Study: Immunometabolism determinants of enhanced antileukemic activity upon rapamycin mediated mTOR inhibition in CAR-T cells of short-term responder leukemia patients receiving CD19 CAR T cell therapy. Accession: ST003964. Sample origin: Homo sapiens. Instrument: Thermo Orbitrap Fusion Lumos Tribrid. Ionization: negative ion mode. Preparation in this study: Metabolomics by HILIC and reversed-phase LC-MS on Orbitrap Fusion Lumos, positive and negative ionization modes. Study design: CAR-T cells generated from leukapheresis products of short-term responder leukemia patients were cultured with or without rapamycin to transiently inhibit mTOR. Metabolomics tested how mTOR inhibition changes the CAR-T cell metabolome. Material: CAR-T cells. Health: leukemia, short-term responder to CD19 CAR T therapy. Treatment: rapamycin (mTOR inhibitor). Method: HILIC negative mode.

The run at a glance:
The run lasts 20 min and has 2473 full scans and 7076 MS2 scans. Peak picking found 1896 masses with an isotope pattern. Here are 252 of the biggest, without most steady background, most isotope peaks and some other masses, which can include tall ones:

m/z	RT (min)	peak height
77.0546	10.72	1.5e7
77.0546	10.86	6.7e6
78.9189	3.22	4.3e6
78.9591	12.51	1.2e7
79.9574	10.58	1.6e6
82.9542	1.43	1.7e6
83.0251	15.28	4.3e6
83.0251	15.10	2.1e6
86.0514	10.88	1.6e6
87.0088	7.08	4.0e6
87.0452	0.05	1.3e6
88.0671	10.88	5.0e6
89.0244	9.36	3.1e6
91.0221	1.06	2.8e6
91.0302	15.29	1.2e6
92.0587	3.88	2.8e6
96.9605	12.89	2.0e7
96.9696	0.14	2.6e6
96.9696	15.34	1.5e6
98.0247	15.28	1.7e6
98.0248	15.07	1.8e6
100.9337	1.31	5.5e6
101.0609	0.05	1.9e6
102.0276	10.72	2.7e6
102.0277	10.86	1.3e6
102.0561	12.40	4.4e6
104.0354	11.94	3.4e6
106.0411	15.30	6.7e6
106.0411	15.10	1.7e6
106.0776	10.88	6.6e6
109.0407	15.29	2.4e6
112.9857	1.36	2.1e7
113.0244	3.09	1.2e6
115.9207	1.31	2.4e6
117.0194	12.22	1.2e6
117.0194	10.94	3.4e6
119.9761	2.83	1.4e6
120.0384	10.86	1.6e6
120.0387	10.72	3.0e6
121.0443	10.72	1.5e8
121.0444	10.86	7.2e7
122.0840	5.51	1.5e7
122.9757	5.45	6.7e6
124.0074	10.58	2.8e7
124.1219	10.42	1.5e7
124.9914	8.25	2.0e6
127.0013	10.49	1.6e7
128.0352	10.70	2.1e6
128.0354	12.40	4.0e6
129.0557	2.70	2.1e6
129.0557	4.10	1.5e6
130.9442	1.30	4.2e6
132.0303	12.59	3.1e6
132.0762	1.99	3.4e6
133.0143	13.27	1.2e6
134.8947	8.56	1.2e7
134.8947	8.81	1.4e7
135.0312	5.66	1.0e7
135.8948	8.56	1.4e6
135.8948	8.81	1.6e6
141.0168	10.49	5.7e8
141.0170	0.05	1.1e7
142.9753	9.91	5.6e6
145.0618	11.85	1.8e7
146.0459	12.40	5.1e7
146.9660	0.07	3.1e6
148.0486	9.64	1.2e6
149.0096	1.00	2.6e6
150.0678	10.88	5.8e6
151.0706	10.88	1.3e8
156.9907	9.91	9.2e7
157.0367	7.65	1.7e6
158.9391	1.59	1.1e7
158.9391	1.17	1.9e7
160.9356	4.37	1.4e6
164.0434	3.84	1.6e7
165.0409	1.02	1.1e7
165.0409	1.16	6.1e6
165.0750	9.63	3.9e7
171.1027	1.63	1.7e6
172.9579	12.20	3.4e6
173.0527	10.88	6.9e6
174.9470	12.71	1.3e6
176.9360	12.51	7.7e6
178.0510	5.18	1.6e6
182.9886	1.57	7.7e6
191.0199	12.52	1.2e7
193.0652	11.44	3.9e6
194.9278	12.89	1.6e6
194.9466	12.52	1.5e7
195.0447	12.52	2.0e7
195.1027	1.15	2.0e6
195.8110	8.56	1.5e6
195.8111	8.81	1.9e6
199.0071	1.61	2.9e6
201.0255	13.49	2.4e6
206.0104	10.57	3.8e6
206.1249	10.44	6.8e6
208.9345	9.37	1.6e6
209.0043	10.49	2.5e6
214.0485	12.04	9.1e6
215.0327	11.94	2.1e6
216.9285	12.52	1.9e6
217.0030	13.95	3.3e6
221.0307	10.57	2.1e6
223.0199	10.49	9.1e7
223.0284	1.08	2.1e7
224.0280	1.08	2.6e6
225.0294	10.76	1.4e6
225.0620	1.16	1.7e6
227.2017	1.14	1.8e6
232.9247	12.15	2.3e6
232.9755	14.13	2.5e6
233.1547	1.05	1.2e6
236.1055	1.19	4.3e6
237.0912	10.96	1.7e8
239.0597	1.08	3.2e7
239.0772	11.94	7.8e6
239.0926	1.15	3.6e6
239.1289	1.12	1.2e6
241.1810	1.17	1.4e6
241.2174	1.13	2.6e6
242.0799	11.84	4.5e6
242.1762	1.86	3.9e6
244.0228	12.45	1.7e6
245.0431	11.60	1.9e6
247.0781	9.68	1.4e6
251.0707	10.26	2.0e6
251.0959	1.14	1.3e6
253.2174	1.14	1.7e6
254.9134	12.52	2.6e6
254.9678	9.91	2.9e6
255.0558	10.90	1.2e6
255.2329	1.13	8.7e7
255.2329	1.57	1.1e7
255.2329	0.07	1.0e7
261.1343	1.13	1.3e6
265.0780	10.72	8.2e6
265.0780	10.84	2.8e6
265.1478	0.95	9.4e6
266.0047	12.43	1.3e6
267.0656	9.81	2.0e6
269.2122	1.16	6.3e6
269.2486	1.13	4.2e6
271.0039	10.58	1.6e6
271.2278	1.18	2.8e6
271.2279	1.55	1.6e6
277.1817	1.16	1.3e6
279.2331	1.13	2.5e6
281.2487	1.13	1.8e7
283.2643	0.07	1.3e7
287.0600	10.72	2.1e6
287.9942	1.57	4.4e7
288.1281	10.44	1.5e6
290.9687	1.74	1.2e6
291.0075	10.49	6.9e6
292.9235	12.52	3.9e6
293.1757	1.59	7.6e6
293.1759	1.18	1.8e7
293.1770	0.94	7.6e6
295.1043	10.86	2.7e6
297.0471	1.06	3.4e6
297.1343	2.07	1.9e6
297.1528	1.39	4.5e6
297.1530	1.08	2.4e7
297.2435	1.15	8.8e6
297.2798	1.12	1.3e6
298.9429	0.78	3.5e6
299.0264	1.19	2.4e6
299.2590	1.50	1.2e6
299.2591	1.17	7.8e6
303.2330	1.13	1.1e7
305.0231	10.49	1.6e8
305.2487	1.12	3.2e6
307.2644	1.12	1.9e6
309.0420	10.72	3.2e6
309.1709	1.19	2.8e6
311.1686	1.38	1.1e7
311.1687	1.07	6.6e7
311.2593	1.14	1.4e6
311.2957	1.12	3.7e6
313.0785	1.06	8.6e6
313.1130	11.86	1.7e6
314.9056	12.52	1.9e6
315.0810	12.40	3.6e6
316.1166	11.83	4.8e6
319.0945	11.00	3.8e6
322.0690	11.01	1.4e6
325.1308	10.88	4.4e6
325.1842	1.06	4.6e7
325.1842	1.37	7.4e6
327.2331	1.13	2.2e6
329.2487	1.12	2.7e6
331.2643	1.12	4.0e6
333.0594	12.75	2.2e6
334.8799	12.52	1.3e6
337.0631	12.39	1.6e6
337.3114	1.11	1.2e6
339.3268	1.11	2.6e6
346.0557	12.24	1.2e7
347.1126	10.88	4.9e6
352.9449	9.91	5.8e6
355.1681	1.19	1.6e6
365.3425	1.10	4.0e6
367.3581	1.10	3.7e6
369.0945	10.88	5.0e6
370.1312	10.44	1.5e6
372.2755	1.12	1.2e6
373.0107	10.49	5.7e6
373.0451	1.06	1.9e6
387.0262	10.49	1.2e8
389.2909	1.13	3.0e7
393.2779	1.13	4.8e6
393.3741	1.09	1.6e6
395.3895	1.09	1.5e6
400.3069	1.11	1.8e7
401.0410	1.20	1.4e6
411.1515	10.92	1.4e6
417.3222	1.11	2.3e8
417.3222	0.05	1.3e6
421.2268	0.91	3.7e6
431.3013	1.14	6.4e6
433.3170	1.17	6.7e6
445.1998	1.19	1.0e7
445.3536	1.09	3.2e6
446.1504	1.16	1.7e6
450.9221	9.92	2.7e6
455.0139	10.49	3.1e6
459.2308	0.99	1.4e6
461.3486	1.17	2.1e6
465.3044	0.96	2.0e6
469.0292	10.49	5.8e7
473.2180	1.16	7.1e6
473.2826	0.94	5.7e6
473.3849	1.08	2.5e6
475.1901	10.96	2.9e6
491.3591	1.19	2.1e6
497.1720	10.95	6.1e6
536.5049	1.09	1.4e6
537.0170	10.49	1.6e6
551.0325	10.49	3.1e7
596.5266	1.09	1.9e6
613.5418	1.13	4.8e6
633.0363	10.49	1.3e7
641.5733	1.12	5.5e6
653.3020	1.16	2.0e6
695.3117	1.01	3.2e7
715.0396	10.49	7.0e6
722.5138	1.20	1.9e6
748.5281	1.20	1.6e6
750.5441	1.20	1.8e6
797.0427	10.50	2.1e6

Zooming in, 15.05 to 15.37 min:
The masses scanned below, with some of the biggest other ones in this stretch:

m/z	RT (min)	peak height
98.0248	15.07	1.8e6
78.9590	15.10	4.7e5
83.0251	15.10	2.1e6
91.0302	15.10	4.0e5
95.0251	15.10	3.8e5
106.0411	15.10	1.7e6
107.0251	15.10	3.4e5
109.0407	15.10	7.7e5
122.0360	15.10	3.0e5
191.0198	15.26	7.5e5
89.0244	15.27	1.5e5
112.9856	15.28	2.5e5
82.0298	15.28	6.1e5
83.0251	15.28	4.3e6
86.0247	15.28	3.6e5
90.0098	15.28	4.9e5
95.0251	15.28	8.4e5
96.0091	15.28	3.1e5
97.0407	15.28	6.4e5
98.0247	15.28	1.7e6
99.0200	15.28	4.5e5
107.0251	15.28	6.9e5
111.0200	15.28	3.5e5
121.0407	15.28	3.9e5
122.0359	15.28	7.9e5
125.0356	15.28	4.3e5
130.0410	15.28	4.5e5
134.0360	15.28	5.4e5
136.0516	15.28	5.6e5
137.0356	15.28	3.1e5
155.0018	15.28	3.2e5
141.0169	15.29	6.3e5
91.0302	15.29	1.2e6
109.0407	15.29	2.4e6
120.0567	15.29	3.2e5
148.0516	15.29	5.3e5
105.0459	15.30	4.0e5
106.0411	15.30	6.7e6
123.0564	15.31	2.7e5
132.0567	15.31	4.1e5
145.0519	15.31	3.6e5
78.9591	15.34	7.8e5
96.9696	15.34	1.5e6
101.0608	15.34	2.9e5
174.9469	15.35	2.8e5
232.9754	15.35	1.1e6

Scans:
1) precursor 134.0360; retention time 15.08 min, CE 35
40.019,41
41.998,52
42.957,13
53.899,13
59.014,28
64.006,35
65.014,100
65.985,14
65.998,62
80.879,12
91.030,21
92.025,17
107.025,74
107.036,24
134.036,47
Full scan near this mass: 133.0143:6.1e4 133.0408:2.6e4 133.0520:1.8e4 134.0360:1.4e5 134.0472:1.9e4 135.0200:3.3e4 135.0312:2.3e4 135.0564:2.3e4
C6H4N3O-; most likely C6H5N3O as [M-H]-. No structure assigned.
Peak assignments:
  m/z 40.019 C2H2N- (C4H2N2O lost)
  m/z 41.998 CNO- (C5H4N2 lost)
  m/z 64.006 C3N2-•
  m/z 65.014 C3HN2- (C3H3NO lost)
  m/z 65.998 C3NO- (C3H4N2 lost)
  m/z 91.030 C5H3N2- (HNCO lost)
  m/z 92.025 C4H2N3- (C2H2O lost)
  m/z 107.025 C5H3N2O- (HCN lost)
  m/z 134.036 precursor

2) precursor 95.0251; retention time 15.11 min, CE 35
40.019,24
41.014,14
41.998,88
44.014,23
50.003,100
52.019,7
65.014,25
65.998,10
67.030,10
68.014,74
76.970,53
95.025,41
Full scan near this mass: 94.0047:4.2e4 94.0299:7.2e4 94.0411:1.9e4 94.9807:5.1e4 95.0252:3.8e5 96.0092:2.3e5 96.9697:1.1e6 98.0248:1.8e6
C4H3N2O-; most likely C4H4N2O as [M-H]-. No structure assigned.
Peak assignments:
  m/z 40.019 C2H2N- (C2HNO lost)
  m/z 41.998 CNO- (C3H3N lost)
  m/z 50.003 C3N- (CH3NO lost)
  m/z 52.019 C3H2N- (HNCO lost)
  m/z 65.014 C3HN2- (CH2O lost)
  m/z 65.998 C3NO- (CH3N lost)
  m/z 67.030 C3H3N2- (CO lost)
  m/z 68.014 C3H2NO- (HCN lost)
  m/z 95.025 precursor
Chance of each structure for C4H4N2O [M-H]-:
  N-(2-cyanoethenyl)formamide, N#CC=CNC=O 12%
  1H-pyrimidin-6-one, O=c1ccnc[nH]1 5%
  OC=C1C=NN=C1 3%
  something else 80%

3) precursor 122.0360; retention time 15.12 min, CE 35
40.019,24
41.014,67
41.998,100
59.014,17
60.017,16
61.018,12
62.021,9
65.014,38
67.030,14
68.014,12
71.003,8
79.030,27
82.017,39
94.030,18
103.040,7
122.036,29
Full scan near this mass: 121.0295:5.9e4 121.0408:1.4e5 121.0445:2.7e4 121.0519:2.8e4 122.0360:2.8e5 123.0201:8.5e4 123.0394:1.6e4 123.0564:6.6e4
The ion is C5H4N3O-.
Peak assignments:
  m/z 40.019 C2H2N- (C3H2N2O lost)
  m/z 41.998 CNO- (C4H4N2 lost)
  m/z 65.014 C3HN2- (C2H3NO lost)
  m/z 67.030 C3H3N2- (C2HNO lost)
  m/z 68.014 C3H2NO- (C2H2N2 lost)
  m/z 79.030 C4H3N2- (HNCO lost)
  m/z 82.017 C3H2N2O-•
  m/z 122.036 precursor

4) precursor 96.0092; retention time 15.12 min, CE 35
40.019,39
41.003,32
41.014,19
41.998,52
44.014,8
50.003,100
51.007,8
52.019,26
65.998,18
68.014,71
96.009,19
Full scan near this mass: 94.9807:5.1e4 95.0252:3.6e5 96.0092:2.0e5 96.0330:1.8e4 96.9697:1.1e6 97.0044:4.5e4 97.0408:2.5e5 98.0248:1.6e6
The ion is C4H2NO2-.
Peak assignments:
  m/z 40.019 C2H2N- (C2O2 lost)
  m/z 41.003 C2HO- (C2HNO lost)
  m/z 41.998 CNO- (C3H2O lost)
  m/z 50.003 C3N- (CH2O2 lost)
  m/z 52.019 C3H2N- (CO2 lost)
  m/z 65.998 C3NO- (CH2O lost)
  m/z 68.014 C3H2NO- (CO lost)
  m/z 96.009 precursor

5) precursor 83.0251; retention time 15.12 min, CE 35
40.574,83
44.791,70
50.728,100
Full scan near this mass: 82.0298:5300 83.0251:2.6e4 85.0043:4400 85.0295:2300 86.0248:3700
The ion is C3H3N2O-. This scan alone may not settle the call. Much of the strong signal is not assigned to this ion.

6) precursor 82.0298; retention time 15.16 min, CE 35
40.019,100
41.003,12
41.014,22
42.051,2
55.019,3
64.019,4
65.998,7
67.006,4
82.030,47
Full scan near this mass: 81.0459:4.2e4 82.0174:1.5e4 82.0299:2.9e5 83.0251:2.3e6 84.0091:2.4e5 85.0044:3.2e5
The ion is C4H4NO-. Class: Organooxygen compounds.
Peak assignments:
  m/z 40.019 C2H2N- (C2H2O lost)
  m/z 41.003 C2HO- (C2H3N lost)
  m/z 64.019 C4H2N- (H2O lost)
  m/z 65.998 C3NO- (CH4 lost)
  m/z 82.030 precursor

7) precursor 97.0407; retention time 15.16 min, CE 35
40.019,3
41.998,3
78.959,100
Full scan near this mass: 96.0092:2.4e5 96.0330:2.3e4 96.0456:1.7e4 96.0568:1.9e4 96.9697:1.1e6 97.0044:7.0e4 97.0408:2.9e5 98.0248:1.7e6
Ion formula probably C4H5N2O-. Much of the strong signal is not assigned to this ion. The spectrum may be mixed.

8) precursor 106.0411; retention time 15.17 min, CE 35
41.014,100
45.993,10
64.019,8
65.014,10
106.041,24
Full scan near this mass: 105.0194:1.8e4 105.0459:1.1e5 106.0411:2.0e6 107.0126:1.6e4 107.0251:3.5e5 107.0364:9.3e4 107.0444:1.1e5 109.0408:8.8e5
The ion is C5H4N3-.
Peak assignments:
  m/z 64.019 C4H2N- (CH2N2 lost)
  m/z 65.014 C3HN2- (C2H3N lost)
  m/z 106.041 precursor

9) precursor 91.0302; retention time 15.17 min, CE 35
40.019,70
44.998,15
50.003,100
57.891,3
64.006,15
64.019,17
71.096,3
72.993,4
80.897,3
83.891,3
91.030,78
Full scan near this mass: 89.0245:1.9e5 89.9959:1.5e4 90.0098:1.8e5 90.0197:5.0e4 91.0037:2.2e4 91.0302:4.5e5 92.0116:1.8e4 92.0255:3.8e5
The ion is C5H3N2-.
Peak assignments:
  m/z 50.003 C3N- (C2H3N lost)
  m/z 64.006 C3N2-•
  m/z 64.019 C4H2N- (HCN lost)
  m/z 91.030 precursor

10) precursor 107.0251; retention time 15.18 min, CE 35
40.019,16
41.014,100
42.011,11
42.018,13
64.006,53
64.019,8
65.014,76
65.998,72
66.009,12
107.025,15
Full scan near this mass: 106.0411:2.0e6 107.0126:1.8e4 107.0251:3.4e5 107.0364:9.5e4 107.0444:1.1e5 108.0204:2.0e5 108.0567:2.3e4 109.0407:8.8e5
Elutes with scan 1, which has this ion among its fragments, so it may be a piece broken off in the ion source. Going by this scan only: The ion is C5H3N2O-.
Peak assignments:
  m/z 40.019 C2H2N- (C3HNO lost)
  m/z 64.006 C3N2-•
  m/z 64.019 C4H2N- (HNCO lost)
  m/z 65.014 C3HN2- (C2H2O lost)
  m/z 65.998 C3NO- (C2H3N lost)
  m/z 107.025 precursor

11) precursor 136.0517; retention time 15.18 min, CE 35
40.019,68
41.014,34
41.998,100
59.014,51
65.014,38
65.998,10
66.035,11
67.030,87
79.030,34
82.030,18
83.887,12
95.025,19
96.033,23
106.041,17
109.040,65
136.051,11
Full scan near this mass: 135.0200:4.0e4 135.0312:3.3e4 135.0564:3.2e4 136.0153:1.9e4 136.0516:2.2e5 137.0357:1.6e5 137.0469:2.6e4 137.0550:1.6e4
C6H6N3O-; most likely C6H7N3O as [M-H]-. No structure assigned.
Peak assignments:
  m/z 40.019 C2H2N- (C4H4N2O lost)
  m/z 41.998 CNO- (C5H6N2 lost)
  m/z 65.014 C3HN2- (C3H5NO lost)
  m/z 65.998 C3NO- (C3H6N2 lost)
  m/z 66.035 C4H4N- (C2H2N2O lost)
  m/z 67.030 C3H3N2- (C3H3NO lost)
  m/z 79.030 C4H3N2- (C2H3NO lost)
  m/z 82.030 C4H4NO- (C2H2N2 lost)
  m/z 95.025 C4H3N2O- (C2H3N lost)
  m/z 96.033 C4H4N2O-•
  m/z 106.041 C5H4N3- (CH2O lost)
  m/z 109.040 C5H5N2O- (HCN lost)
  m/z 136.051 precursor

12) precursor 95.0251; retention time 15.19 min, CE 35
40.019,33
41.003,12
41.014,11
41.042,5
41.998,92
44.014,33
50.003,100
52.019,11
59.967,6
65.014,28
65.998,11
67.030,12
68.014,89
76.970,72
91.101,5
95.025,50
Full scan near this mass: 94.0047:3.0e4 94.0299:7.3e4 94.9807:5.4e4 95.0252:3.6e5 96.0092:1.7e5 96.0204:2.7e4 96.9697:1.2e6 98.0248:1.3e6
Appears at about the same time as scan 11, whose fragments include this mass, so it may be a piece broken off in the ion source. Going by this scan only: The ion is C4H3N2O-.
Peak assignments:
  m/z 40.019 C2H2N- (C2HNO lost)
  m/z 41.003 C2HO- (C2H2N2 lost)
  m/z 41.998 CNO- (C3H3N lost)
  m/z 50.003 C3N- (CH3NO lost)
  m/z 52.019 C3H2N- (HNCO lost)
  m/z 65.014 C3HN2- (CH2O lost)
  m/z 65.998 C3NO- (CH3N lost)
  m/z 67.030 C3H3N2- (CO lost)
  m/z 68.014 C3H2NO- (HCN lost)
  m/z 95.025 precursor

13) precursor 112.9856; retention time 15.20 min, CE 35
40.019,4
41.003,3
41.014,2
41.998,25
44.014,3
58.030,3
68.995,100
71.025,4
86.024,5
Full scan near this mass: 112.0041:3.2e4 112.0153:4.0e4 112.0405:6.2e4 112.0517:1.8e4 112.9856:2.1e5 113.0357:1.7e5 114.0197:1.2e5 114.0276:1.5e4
C2F3O2-; most likely C2HF3O2 as [M-H]-. No structure assigned. Class: Carboxylic acids and derivatives. This scan alone may not settle the call.
Peak assignments:
  m/z 68.995 CF3- (CO2 lost)
Chance of each structure for C2HF3O2 [M-H]-:
  Trifluoroacetic acid, O=C(O)C(F)(F)F 39%
  2,2-difluoro-2-hydroxyacetyl fluoride, O=C(F)C(O)(F)F 9%
  difluoromethyl carbonofluoridate, O=C(F)OC(F)F 4%
  something else 48%

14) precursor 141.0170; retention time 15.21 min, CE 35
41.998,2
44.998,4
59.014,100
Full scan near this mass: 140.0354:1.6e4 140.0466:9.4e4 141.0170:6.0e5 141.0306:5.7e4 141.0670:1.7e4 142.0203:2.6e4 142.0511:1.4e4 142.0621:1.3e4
Probably not a sample metabolite as such: salt cluster ion, C4H6O4Na-.

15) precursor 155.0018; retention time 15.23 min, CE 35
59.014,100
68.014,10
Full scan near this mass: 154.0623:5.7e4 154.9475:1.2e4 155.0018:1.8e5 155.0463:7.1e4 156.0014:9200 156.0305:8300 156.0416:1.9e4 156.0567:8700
Low-mass fragments fit 59.014 C2H3O2-. Tentative formulas, best first: C3H7O5S-, score 0.76; C5H4N2O2P-, score 0.11. The first would be C3H8O5S as [M-H]-.

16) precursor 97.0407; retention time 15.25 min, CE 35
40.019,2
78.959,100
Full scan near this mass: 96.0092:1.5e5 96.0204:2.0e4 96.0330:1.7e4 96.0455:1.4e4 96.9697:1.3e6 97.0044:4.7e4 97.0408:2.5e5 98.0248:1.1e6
Ion formula probably C4H5N2O-. Much of the strong signal is not assigned to this ion. The spectrum may be mixed.

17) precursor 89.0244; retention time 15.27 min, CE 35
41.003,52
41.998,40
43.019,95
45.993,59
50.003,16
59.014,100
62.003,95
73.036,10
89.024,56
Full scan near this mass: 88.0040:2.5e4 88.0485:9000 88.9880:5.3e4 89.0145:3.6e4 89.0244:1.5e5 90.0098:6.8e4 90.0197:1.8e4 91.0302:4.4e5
The ion is C3H5O3-. This scan alone may not settle the call.
Peak assignments:
  m/z 41.003 C2HO- (CH4O2 lost)
  m/z 43.019 C2H3O- (CH2O2 lost)
  m/z 59.014 C2H3O2- (CH2O lost)
  m/z 89.024 precursor

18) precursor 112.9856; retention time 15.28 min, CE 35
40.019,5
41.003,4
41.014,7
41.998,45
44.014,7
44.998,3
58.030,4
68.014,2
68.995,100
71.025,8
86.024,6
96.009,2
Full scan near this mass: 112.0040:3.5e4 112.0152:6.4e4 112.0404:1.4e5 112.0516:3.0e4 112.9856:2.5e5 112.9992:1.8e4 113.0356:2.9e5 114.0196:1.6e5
C2F3O2-; most likely C2HF3O2 as [M-H]-. No structure assigned. This scan alone may not settle the call. The spectrum may be mixed.
Peak assignments:
  m/z 68.995 CF3- (CO2 lost)
Chance of each structure for C2HF3O2 [M-H]-:
  Trifluoroacetic acid, O=C(O)C(F)(F)F 39%
  2,2-difluoro-2-hydroxyacetyl fluoride, O=C(F)C(O)(F)F 9%
  difluoromethyl carbonofluoridate, O=C(F)OC(F)F 4%
  something else 48%

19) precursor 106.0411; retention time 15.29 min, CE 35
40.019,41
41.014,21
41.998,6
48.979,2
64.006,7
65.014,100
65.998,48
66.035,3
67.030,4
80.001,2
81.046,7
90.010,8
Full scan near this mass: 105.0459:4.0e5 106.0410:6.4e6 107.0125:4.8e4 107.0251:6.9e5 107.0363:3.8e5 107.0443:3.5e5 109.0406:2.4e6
Ion formula probably C5H4N3-.
Peak assignments:
  m/z 40.019 C2H2N- (C3H2N2 lost)
  m/z 65.014 C3HN2- (C2H3N lost)
  m/z 90.010 C4N3- (CH4 lost)

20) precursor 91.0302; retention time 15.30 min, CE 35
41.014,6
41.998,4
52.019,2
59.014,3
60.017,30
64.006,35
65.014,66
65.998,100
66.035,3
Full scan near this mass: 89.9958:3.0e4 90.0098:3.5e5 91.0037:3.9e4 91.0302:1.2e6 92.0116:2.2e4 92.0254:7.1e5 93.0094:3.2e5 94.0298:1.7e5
The ion is C5H3N2-. Another ion of the same compound would help confirm this. Much of the strong signal is not assigned to this ion.

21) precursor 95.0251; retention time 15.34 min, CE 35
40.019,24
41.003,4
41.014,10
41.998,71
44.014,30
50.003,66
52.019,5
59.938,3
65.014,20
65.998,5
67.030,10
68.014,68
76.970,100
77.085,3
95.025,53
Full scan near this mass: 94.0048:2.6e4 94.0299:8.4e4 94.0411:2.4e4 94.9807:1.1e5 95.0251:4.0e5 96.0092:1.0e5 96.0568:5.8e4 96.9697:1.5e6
Appears at about the same time as scan 11, whose fragments include this mass, so it may be a piece broken off in the ion source. Without that clue: C4H3N2O-; most likely C4H4N2O as [M-H]-. No structure assigned.
Peak assignments:
  m/z 40.019 C2H2N- (C2HNO lost)
  m/z 41.003 C2HO- (C2H2N2 lost)
  m/z 41.998 CNO- (C3H3N lost)
  m/z 50.003 C3N- (CH3NO lost)
  m/z 52.019 C3H2N- (HNCO lost)
  m/z 65.014 C3HN2- (CH2O lost)
  m/z 65.998 C3NO- (CH3N lost)
  m/z 67.030 C3H3N2- (CO lost)
  m/z 68.014 C3H2NO- (HCN lost)
  m/z 95.025 precursor
Chance of each structure for C4H4N2O [M-H]-:
  N-(2-cyanoethenyl)formamide, N#CC=CNC=O 12%
  1H-pyrimidin-6-one, O=c1ccnc[nH]1 5%
  OC=C1C=NN=C1 3%
  something else 80%

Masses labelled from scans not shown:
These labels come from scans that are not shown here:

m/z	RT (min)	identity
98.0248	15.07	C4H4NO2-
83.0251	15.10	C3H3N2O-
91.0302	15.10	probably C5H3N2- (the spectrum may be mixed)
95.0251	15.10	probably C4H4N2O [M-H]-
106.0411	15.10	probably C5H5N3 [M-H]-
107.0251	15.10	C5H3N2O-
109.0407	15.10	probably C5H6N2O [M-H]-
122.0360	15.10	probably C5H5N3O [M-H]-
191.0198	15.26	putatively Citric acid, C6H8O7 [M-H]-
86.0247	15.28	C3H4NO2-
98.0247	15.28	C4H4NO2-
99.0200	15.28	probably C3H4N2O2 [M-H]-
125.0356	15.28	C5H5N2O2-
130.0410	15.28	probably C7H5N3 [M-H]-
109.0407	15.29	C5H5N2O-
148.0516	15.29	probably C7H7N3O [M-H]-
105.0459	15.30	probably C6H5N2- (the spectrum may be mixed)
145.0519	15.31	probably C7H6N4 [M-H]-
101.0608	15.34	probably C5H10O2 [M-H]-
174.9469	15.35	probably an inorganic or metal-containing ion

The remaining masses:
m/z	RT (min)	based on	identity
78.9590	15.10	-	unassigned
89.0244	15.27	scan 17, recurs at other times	probably C3H5O3- (perhaps background, or a peak's tail)
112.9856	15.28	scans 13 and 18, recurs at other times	probably C2HF3O2 [M-H]- (perhaps background, or a peak's tail)
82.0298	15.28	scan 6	C4H4NO-
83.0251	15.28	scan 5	probably C3H3N2O- (the spectrum may be mixed)
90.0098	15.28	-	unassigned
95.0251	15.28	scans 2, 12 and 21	probably C4H4N2O [M-H]-
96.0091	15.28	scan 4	C4H2NO2-
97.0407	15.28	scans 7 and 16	tentatively C4H5N2O- (the spectrum may be mixed)
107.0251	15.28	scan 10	C5H3N2O-
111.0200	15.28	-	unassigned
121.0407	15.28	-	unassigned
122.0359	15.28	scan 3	C5H4N3O-
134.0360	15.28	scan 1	probably C6H5N3O [M-H]-
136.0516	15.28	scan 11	probably C6H7N3O [M-H]-
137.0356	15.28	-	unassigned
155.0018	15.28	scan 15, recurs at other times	unassigned (perhaps background, or a peak's tail)
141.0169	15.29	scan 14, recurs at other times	probably a salt cluster ion (perhaps background, or a peak's tail)
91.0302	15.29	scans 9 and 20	C5H3N2-
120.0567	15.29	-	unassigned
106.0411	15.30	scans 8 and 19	C5H4N3-
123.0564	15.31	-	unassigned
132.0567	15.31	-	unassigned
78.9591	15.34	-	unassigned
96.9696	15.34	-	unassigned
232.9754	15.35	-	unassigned